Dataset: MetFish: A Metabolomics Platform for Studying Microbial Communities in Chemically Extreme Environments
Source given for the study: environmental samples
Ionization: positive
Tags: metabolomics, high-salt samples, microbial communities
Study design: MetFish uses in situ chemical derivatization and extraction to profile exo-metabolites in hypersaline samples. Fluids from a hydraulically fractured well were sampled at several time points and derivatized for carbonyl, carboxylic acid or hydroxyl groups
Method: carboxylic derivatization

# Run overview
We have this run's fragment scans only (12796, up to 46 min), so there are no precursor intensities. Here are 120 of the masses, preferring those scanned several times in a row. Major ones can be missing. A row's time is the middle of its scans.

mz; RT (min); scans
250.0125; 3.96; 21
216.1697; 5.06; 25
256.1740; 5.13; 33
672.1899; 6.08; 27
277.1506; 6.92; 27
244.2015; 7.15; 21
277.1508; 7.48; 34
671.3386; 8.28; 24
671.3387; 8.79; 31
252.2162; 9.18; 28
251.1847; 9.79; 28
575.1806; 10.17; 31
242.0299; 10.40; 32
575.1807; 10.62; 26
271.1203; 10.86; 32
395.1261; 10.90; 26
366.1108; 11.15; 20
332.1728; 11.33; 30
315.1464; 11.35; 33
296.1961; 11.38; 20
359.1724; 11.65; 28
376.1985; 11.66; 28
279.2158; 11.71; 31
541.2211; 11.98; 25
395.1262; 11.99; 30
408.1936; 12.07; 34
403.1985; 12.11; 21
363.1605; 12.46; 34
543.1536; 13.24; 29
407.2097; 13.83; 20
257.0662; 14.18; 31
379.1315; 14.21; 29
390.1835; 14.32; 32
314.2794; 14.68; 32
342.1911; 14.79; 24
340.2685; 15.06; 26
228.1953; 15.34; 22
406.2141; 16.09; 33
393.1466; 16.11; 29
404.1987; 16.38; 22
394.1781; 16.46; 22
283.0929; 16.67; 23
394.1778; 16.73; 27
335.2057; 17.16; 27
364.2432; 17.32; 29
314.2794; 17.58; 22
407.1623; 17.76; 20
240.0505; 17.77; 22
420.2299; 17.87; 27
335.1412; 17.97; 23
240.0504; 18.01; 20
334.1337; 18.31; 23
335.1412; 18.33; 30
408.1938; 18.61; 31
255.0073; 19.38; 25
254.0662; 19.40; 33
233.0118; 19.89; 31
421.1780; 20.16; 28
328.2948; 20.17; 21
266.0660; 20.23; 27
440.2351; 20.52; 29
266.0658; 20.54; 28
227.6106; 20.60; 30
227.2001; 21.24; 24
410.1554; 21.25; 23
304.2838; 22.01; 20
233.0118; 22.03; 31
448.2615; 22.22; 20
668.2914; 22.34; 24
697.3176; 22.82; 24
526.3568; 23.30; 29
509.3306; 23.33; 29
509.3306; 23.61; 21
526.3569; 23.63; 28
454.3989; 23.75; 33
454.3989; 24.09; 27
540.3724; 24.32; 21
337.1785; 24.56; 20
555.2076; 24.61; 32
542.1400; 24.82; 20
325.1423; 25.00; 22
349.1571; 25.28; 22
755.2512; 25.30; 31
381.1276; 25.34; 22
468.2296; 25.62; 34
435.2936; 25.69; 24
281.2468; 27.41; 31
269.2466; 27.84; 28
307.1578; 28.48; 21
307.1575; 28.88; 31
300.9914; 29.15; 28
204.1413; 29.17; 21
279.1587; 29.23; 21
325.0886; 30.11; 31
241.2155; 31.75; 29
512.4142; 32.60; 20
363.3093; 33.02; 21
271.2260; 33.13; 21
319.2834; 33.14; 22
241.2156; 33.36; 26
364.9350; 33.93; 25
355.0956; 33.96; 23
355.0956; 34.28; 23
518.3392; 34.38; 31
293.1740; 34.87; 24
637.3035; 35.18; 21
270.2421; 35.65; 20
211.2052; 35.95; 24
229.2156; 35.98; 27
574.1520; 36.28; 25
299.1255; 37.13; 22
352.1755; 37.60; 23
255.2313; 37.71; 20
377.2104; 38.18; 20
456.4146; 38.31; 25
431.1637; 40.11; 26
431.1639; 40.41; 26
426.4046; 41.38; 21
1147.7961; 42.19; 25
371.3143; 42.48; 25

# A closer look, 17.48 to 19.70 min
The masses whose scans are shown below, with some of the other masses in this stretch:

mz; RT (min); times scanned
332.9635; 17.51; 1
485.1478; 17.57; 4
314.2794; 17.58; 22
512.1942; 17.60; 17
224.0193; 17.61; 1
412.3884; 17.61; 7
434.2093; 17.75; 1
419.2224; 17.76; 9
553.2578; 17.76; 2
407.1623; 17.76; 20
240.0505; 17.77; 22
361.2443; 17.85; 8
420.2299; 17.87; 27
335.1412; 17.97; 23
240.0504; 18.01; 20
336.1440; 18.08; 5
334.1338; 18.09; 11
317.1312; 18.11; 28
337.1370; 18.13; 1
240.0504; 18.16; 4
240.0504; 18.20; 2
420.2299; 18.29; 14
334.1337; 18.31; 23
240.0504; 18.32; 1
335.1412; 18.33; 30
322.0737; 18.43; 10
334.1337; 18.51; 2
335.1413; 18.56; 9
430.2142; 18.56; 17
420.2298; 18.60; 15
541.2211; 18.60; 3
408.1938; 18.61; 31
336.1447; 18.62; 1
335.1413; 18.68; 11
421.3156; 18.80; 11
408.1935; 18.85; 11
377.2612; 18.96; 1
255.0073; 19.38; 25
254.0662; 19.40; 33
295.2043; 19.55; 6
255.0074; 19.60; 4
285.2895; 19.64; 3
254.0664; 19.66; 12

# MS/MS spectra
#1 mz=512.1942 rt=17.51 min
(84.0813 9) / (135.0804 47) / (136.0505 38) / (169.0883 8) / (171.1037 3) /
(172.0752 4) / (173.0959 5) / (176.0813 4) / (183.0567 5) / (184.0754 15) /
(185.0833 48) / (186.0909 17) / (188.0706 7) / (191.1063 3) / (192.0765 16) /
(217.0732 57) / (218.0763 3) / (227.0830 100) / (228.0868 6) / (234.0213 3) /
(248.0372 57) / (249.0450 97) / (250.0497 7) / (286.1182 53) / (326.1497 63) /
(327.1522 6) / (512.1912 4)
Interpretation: Small ions: 135.0804 C9H11O+, 84.0813 C5H10N+.

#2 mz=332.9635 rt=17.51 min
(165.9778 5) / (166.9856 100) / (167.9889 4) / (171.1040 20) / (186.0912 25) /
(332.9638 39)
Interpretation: The ion at 166.9856 would be the monomer if this is a proton-bound dimer. Ranked ion formulas (unconfirmed): C10H6FN2O6S2+, score 0.56. Top candidate: [M+H]+ of C10H5FN2O6S2.

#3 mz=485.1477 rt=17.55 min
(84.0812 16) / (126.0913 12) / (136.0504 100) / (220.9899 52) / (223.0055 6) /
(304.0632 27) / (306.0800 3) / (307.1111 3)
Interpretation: Ranked ion formulas (unconfirmed): C23H25N4O6S+, score 0.11. Small ions: 136.0504 C6H6N3O+, 126.0913 C7H12NO+, 84.0812 C5H10N+. Commonly read as 84.0812 (lysine or pipecolate immonium), though other structures fit.

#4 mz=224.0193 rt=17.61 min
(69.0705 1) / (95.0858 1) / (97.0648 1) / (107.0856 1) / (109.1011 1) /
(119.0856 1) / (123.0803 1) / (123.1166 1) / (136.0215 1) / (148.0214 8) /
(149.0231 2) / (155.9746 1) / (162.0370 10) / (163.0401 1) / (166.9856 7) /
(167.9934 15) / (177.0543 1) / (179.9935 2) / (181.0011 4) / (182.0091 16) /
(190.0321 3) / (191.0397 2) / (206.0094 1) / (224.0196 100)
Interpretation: Likely 1-(1,3-benzothiazol-2-ylsulfanyl)propan-2-one, CC(=O)CSc1nc2ccccc2s1 (C10H9NOS2, [M+H]+).
Peaks:
  m/z 224.0196 C10H10NOS2+ precursor
  m/z 206.0094 C10H8NS2+ (H2O lost)
  m/z 191.0397 C10H9NOS+•
  m/z 190.0321 C10H8NOS+ (H2S lost)
  m/z 182.0091 C8H8NS2+ (C2H2O lost)
  m/z 181.0011 C8H7NS2+•
  m/z 179.9935 C8H6NS2+ (C2H4O lost)
  m/z 167.9934 C7H6NS2+ from *Sc1nc2ccccc2s1
  m/z 166.9856 C7H5NS2+•
  m/z 162.0370 C9H8NS+ (CH2OS lost)
  m/z 148.0214 C8H6NS+ (C2H4OS lost)
  m/z 136.0215 C7H6NS+ from *c1nc2ccccc2s1
Chance of each structure for C10H9NOS2 [M+H]+:
  1-(1,3-benzothiazol-2-ylsulfanyl)propan-2-one, CC(=O)CSc1nc2ccccc2s1, p=0.76
  none of these, p=0.24

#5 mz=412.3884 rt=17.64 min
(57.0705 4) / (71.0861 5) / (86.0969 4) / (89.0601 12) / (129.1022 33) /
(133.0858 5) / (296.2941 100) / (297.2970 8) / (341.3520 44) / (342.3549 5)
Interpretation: Best ion formula, uncertain: C24H50N3O2+.

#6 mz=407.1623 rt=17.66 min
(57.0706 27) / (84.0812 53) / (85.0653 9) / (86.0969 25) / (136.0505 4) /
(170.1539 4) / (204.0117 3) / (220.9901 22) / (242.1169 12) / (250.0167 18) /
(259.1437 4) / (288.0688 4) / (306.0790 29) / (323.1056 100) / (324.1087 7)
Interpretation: Ion C20H27N2O5S+, likely [M+H]+ of C20H26N2O5S; structure open.
Peaks:
  m/z 288.0688 C15H14NO3S+ (C5H13NO2 lost)
  m/z 250.0167 C11H8NO4S+ (C9H19NO lost)
  m/z 170.1539 C10H20NO+
  m/z 86.0969 C5H12N+
  m/z 85.0653 C5H9O+
  m/z 84.0812 C5H10N+
  m/z 57.0706 C4H9+

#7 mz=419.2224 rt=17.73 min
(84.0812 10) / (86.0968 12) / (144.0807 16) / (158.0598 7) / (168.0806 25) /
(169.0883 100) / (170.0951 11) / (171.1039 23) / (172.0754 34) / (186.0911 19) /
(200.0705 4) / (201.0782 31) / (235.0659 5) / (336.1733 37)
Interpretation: Small ions: 144.0807 C10H10N+, 86.0968 C5H12N+, 84.0812 C5H10N+.

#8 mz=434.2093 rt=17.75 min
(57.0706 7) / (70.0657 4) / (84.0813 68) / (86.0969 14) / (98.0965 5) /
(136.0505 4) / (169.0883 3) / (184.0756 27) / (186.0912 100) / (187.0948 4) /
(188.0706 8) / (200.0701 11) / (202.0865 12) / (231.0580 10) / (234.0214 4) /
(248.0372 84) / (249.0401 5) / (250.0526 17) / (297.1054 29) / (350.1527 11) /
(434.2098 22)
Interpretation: Ion C22H32N3O4S+, likely [M+H]+ of C22H31N3O4S; structure open.
Peaks:
  m/z 434.2098 C22H32N3O4S+ precursor
  m/z 248.0372 C12H10NO3S+ (C10H22N2O lost)
  m/z 202.0865 C12H12NO2+
  m/z 200.0701 C4H14N3O4S+
  m/z 188.0706 C11H10NO2+
  m/z 186.0912 C12H12NO+
  m/z 136.0505 C6H6N3O+
  m/z 98.0965 C6H12N+
  m/z 86.0969 C5H12N+
  m/z 84.0813 C5H10N+
  m/z 70.0657 C4H8N+
  m/z 57.0706 C4H9+

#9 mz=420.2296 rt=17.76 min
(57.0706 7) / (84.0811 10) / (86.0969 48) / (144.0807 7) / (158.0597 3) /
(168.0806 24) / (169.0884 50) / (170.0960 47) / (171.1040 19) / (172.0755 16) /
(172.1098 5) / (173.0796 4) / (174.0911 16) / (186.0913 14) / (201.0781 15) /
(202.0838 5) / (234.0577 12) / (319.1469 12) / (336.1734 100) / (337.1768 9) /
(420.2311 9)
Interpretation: Ion C22H34N3O3S+, likely [M+H]+ of C22H33N3O3S; structure open.
Peaks:
  m/z 420.2311 C22H34N3O3S+ precursor
  m/z 201.0781 C12H11NO2+•
  m/z 186.0913 C12H12NO+
  m/z 174.0911 C11H12NO+
  m/z 172.0755 C11H10NO+
  m/z 171.1040 C12H13N+•
  m/z 170.0960 C12H12N+
  m/z 169.0884 C12H11N+•
  m/z 144.0807 C10H10N+
  m/z 86.0969 C5H12N+
  m/z 84.0811 C5H10N+
  m/z 57.0706 C4H9+
Chance of each structure for C22H33N3O3S [M+H]+:
  CC(C)CC(=O)NCCCCCNS(=O)(=O)c1cccc2c(N(C)C)cccc12 (in silico), p=0.20
  none of these, p=0.80

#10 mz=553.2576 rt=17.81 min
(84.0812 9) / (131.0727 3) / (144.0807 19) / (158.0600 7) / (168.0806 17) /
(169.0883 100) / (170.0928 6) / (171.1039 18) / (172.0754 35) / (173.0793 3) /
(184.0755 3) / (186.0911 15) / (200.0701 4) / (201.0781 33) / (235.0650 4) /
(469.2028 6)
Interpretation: Small ions: 144.0807 C10H10N+, 84.0812 C5H10N+.

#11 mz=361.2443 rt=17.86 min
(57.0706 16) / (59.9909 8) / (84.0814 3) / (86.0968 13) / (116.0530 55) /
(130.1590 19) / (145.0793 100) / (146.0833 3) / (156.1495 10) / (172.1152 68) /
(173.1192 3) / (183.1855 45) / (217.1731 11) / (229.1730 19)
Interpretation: Small ions: 156.1495 C8H18N3+, 130.1590 C8H20N+, 86.0968 C5H12N+, 57.0706 C4H9+.

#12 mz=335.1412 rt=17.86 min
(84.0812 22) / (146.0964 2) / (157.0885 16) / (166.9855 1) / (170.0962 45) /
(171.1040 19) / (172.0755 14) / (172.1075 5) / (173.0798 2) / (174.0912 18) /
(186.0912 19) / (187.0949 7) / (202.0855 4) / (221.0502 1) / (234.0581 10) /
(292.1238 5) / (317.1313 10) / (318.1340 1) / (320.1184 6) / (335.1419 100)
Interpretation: [M+H]+ of C17H22N2O3S; a weak lead is 1-[5-(dimethylamino)naphthalen-1-yl]sulfonylpiperidin-3-ol, CN(C)c1cccc2c(S(=O)(=O)N3CCCC(O)C3)cccc12 or something close to it. Likely class: Naphthalenes.
Peaks:
  m/z 335.1419 C17H23N2O3S+ precursor
  m/z 292.1238 C15H20N2O2S+•
  m/z 234.0581 C12H12NO2S+ (C5H11NO lost)
  m/z 186.0912 C12H12NO+ (C5H11NO2S lost)
  m/z 174.0912 C11H12NO+ (C6H11NO2S lost)
  m/z 172.0755 C11H10NO+ (C6H13NO2S lost)
  m/z 171.1040 C12H13N+•
  m/z 170.0962 C12H12N+ (C5H11NO3S lost)
  m/z 157.0885 C11H11N+•
  m/z 146.0964 C10H12N+ (C7H11NO3S lost)
  m/z 84.0812 C5H10N+
Chance of each structure for C17H22N2O3S [M+H]+:
  1-[5-(dimethylamino)naphthalen-1-yl]sulfonylpiperidin-3-ol, CN(C)c1cccc2c(S(=O)(=O)N3CCCC(O)C3)cccc12, p=0.41
  1-[5-(dimethylamino)naphthalen-1-yl]sulfonylpiperidin-4-ol, CN(C)c1cccc2c(S(=O)(=O)N3CCC(O)CC3)cccc12, p=0.17
  CN(C)c1cccc2c(S(=O)(=O)N3CCCC3CO)cccc12, p=0.04
  none of these, p=0.38

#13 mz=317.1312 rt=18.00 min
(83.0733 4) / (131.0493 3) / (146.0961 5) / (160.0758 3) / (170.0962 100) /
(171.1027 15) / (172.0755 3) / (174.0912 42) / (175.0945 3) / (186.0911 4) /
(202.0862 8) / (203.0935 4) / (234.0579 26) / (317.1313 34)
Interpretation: Ion C17H21N2O2S+, likely [M+H]+ of C17H20N2O2S; structure open.
Peaks:
  m/z 317.1313 C17H21N2O2S+ precursor
  m/z 234.0579 C12H12NO2S+ (C5H9N lost)
  m/z 202.0862 C12H12NO2+ (C5H9NS lost)
  m/z 186.0911 C12H12NO+ (C5H9NOS lost)
  m/z 174.0912 C11H12NO+ (C6H9NOS lost)
  m/z 170.0962 C12H12N+ (C5H9NO2S lost)
  m/z 146.0961 C10H12N+ (C7H9NO2S lost)

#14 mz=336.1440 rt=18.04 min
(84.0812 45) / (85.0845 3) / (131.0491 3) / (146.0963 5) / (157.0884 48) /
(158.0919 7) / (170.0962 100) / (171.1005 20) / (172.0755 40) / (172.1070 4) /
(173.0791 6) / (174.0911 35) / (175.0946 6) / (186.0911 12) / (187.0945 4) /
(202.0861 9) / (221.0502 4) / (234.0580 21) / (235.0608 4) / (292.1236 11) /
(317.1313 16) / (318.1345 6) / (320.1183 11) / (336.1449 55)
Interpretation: Best ion formula, uncertain: C17H23N2O3S+. What was isolated is the M+1 isotope of that ion.

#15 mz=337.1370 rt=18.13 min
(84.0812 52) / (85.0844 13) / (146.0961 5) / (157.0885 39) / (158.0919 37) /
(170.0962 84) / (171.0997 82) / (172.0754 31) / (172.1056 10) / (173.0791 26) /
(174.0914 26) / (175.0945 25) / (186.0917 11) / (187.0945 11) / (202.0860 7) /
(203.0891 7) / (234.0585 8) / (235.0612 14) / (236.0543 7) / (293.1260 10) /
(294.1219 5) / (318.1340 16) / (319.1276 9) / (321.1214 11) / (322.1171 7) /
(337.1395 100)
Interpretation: Precursor loses H2O to 319.1276. Small ions: 84.0812 C5H10N+. Commonly read as 84.0812 (lysine or pipecolate immonium), though other structures fit.

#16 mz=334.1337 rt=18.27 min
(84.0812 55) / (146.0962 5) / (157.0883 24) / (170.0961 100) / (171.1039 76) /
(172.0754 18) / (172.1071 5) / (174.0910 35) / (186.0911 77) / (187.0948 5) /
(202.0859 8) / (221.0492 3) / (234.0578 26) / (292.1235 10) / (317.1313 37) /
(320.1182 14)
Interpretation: Probably not a sample metabolite as such: calcium adduct ion, CaC11H26N4O3S+.

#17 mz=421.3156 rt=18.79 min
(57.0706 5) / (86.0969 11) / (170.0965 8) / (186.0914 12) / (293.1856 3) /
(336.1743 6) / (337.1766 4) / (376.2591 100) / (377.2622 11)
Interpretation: Ranked ion formulas (unconfirmed): C23H41N4O3+, score 0.45. Precursor loses C2H7N to 376.2591. Small ions: 170.0965 C12H12N+, 86.0969 C5H12N+, 57.0706 C4H9+.

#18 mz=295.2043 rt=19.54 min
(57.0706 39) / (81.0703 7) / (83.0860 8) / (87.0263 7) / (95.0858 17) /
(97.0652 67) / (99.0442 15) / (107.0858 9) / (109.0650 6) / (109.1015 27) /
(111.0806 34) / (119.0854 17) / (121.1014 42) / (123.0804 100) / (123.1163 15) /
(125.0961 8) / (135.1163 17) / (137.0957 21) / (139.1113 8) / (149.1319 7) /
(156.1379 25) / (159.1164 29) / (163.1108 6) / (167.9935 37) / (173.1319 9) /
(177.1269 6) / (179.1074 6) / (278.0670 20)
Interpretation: Small ions: 125.0961 C8H13O+, 123.0804 C8H11O+, 121.1014 C9H13+, 119.0854 C9H11+, 111.0806 C7H11O+, 109.1015 C8H13+, 109.0650 C7H9O+, 107.0858 C8H11+, 97.0652 C6H9O+, 95.0858 C7H11+, 83.0860 C6H11+, 81.0703 C6H9+.

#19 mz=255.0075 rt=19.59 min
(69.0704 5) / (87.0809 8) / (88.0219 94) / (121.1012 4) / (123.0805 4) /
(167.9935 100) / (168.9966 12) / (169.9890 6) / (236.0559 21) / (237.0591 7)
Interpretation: Ion C10H11N2S3+, likely [M+H]+ of C10H10N2S3; structure open. Likely class: Benzothiazoles.
Peaks:
  m/z 167.9935 C7H6NS2+ (C3H5NS lost)
  m/z 88.0219 C3H6NS+ (C7H5NS2 lost)
Chance of each structure for C10H10N2S3 [M+H]+:
  1,3-benzothiazol-2-yl N,N-dimethylcarbamodithioate, CN(C)C(=S)Sc1nc2ccccc2s1, p=0.26
  c1ccc2sc(SC3NCCS3)nc2c1 (in silico), p=0.03
  none of these, p=0.71

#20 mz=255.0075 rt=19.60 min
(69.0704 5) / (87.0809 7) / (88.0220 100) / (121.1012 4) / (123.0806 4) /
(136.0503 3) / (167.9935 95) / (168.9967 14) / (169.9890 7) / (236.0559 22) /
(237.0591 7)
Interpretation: Ion C10H11N2S3+, likely [M+H]+ of C10H10N2S3; structure open.
Peaks:
  m/z 167.9935 C7H6NS2+ (C3H5NS lost)
  m/z 88.0220 C3H6NS+ (C7H5NS2 lost)
Chance of each structure for C10H10N2S3 [M+H]+:
  1,3-benzothiazol-2-yl N,N-dimethylcarbamodithioate, CN(C)C(=S)Sc1nc2ccccc2s1, p=0.26
  c1ccc2sc(SC3NCCS3)nc2c1 (in silico), p=0.03
  none of these, p=0.71

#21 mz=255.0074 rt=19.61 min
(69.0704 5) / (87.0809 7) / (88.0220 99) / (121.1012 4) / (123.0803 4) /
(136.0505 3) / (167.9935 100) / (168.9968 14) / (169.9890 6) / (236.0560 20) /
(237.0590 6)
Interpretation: Ion C10H11N2S3+, likely [M+H]+ of C10H10N2S3; structure open.
Peaks:
  m/z 167.9935 C7H6NS2+ (C3H5NS lost)
  m/z 88.0220 C3H6NS+ (C7H5NS2 lost)
Chance of each structure for C10H10N2S3 [M+H]+:
  1,3-benzothiazol-2-yl N,N-dimethylcarbamodithioate, CN(C)C(=S)Sc1nc2ccccc2s1, p=0.26
  c1ccc2sc(SC3NCCS3)nc2c1 (in silico), p=0.03
  none of these, p=0.71

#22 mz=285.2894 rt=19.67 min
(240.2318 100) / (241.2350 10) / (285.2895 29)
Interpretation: [M+H]+ of C17H36N2O; probably N-[3-(Dimethylamino)propyl]dodecanamide, CCCCCCCCCCCC(=O)NCCCN(C)C or a near isomer.
Peaks:
  m/z 285.2895 C17H37N2O+ precursor
  m/z 240.2318 C15H30NO+ (C2H7N lost)

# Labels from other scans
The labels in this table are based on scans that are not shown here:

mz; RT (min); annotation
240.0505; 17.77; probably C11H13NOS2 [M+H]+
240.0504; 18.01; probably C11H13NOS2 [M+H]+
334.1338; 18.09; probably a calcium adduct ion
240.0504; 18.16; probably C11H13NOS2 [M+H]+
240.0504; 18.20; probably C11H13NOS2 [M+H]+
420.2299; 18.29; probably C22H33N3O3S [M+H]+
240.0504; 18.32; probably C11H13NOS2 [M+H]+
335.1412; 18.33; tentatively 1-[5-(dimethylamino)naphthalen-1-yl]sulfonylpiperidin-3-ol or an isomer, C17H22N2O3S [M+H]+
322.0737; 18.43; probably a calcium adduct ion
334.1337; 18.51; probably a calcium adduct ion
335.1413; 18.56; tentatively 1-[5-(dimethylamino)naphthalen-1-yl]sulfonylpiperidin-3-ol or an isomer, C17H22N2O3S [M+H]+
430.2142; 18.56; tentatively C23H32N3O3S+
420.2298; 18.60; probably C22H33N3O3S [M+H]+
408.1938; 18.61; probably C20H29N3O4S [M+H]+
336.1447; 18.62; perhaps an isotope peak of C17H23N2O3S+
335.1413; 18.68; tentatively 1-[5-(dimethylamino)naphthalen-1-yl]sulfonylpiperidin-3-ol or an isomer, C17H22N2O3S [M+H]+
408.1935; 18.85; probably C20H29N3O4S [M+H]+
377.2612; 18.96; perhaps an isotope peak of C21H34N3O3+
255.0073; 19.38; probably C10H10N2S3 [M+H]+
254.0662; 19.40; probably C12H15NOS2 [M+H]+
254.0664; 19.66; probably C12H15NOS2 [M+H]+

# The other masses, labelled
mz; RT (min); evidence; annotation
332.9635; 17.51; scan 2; unknown
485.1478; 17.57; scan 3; unknown
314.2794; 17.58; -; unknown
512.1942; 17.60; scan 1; unknown
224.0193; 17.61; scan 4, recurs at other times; likely 1-(1,3-benzothiazol-2-ylsulfanyl)propan-2-one, C10H9NOS2 [M+H]+, usually a lab contaminant (perhaps background, or a peak's tail)
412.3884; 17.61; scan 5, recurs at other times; tentatively C24H50N3O2+ (perhaps background, or a peak's tail)
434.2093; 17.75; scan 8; probably C22H31N3O4S [M+H]+
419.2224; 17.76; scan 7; unknown
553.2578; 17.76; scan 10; unknown
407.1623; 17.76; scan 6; probably C20H26N2O5S [M+H]+
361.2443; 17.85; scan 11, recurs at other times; unknown (perhaps background, or a peak's tail)
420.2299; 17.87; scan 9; probably C22H33N3O3S [M+H]+
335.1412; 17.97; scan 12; tentatively 1-[5-(dimethylamino)naphthalen-1-yl]sulfonylpiperidin-3-ol or an isomer, C17H22N2O3S [M+H]+
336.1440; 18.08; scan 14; perhaps an isotope peak of C17H23N2O3S+
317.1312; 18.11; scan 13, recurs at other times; probably C17H20N2O2S [M+H]+ (perhaps background, or a peak's tail)
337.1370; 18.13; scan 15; unknown
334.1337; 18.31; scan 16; probably a calcium adduct ion
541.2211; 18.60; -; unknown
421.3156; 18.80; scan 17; unknown
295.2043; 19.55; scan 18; unknown
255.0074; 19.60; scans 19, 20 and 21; probably C10H10N2S3 [M+H]+
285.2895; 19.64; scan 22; likely N-[3-(Dimethylamino)propyl]dodecanamide or an isomer, C17H36N2O [M+H]+, usually a lab contaminant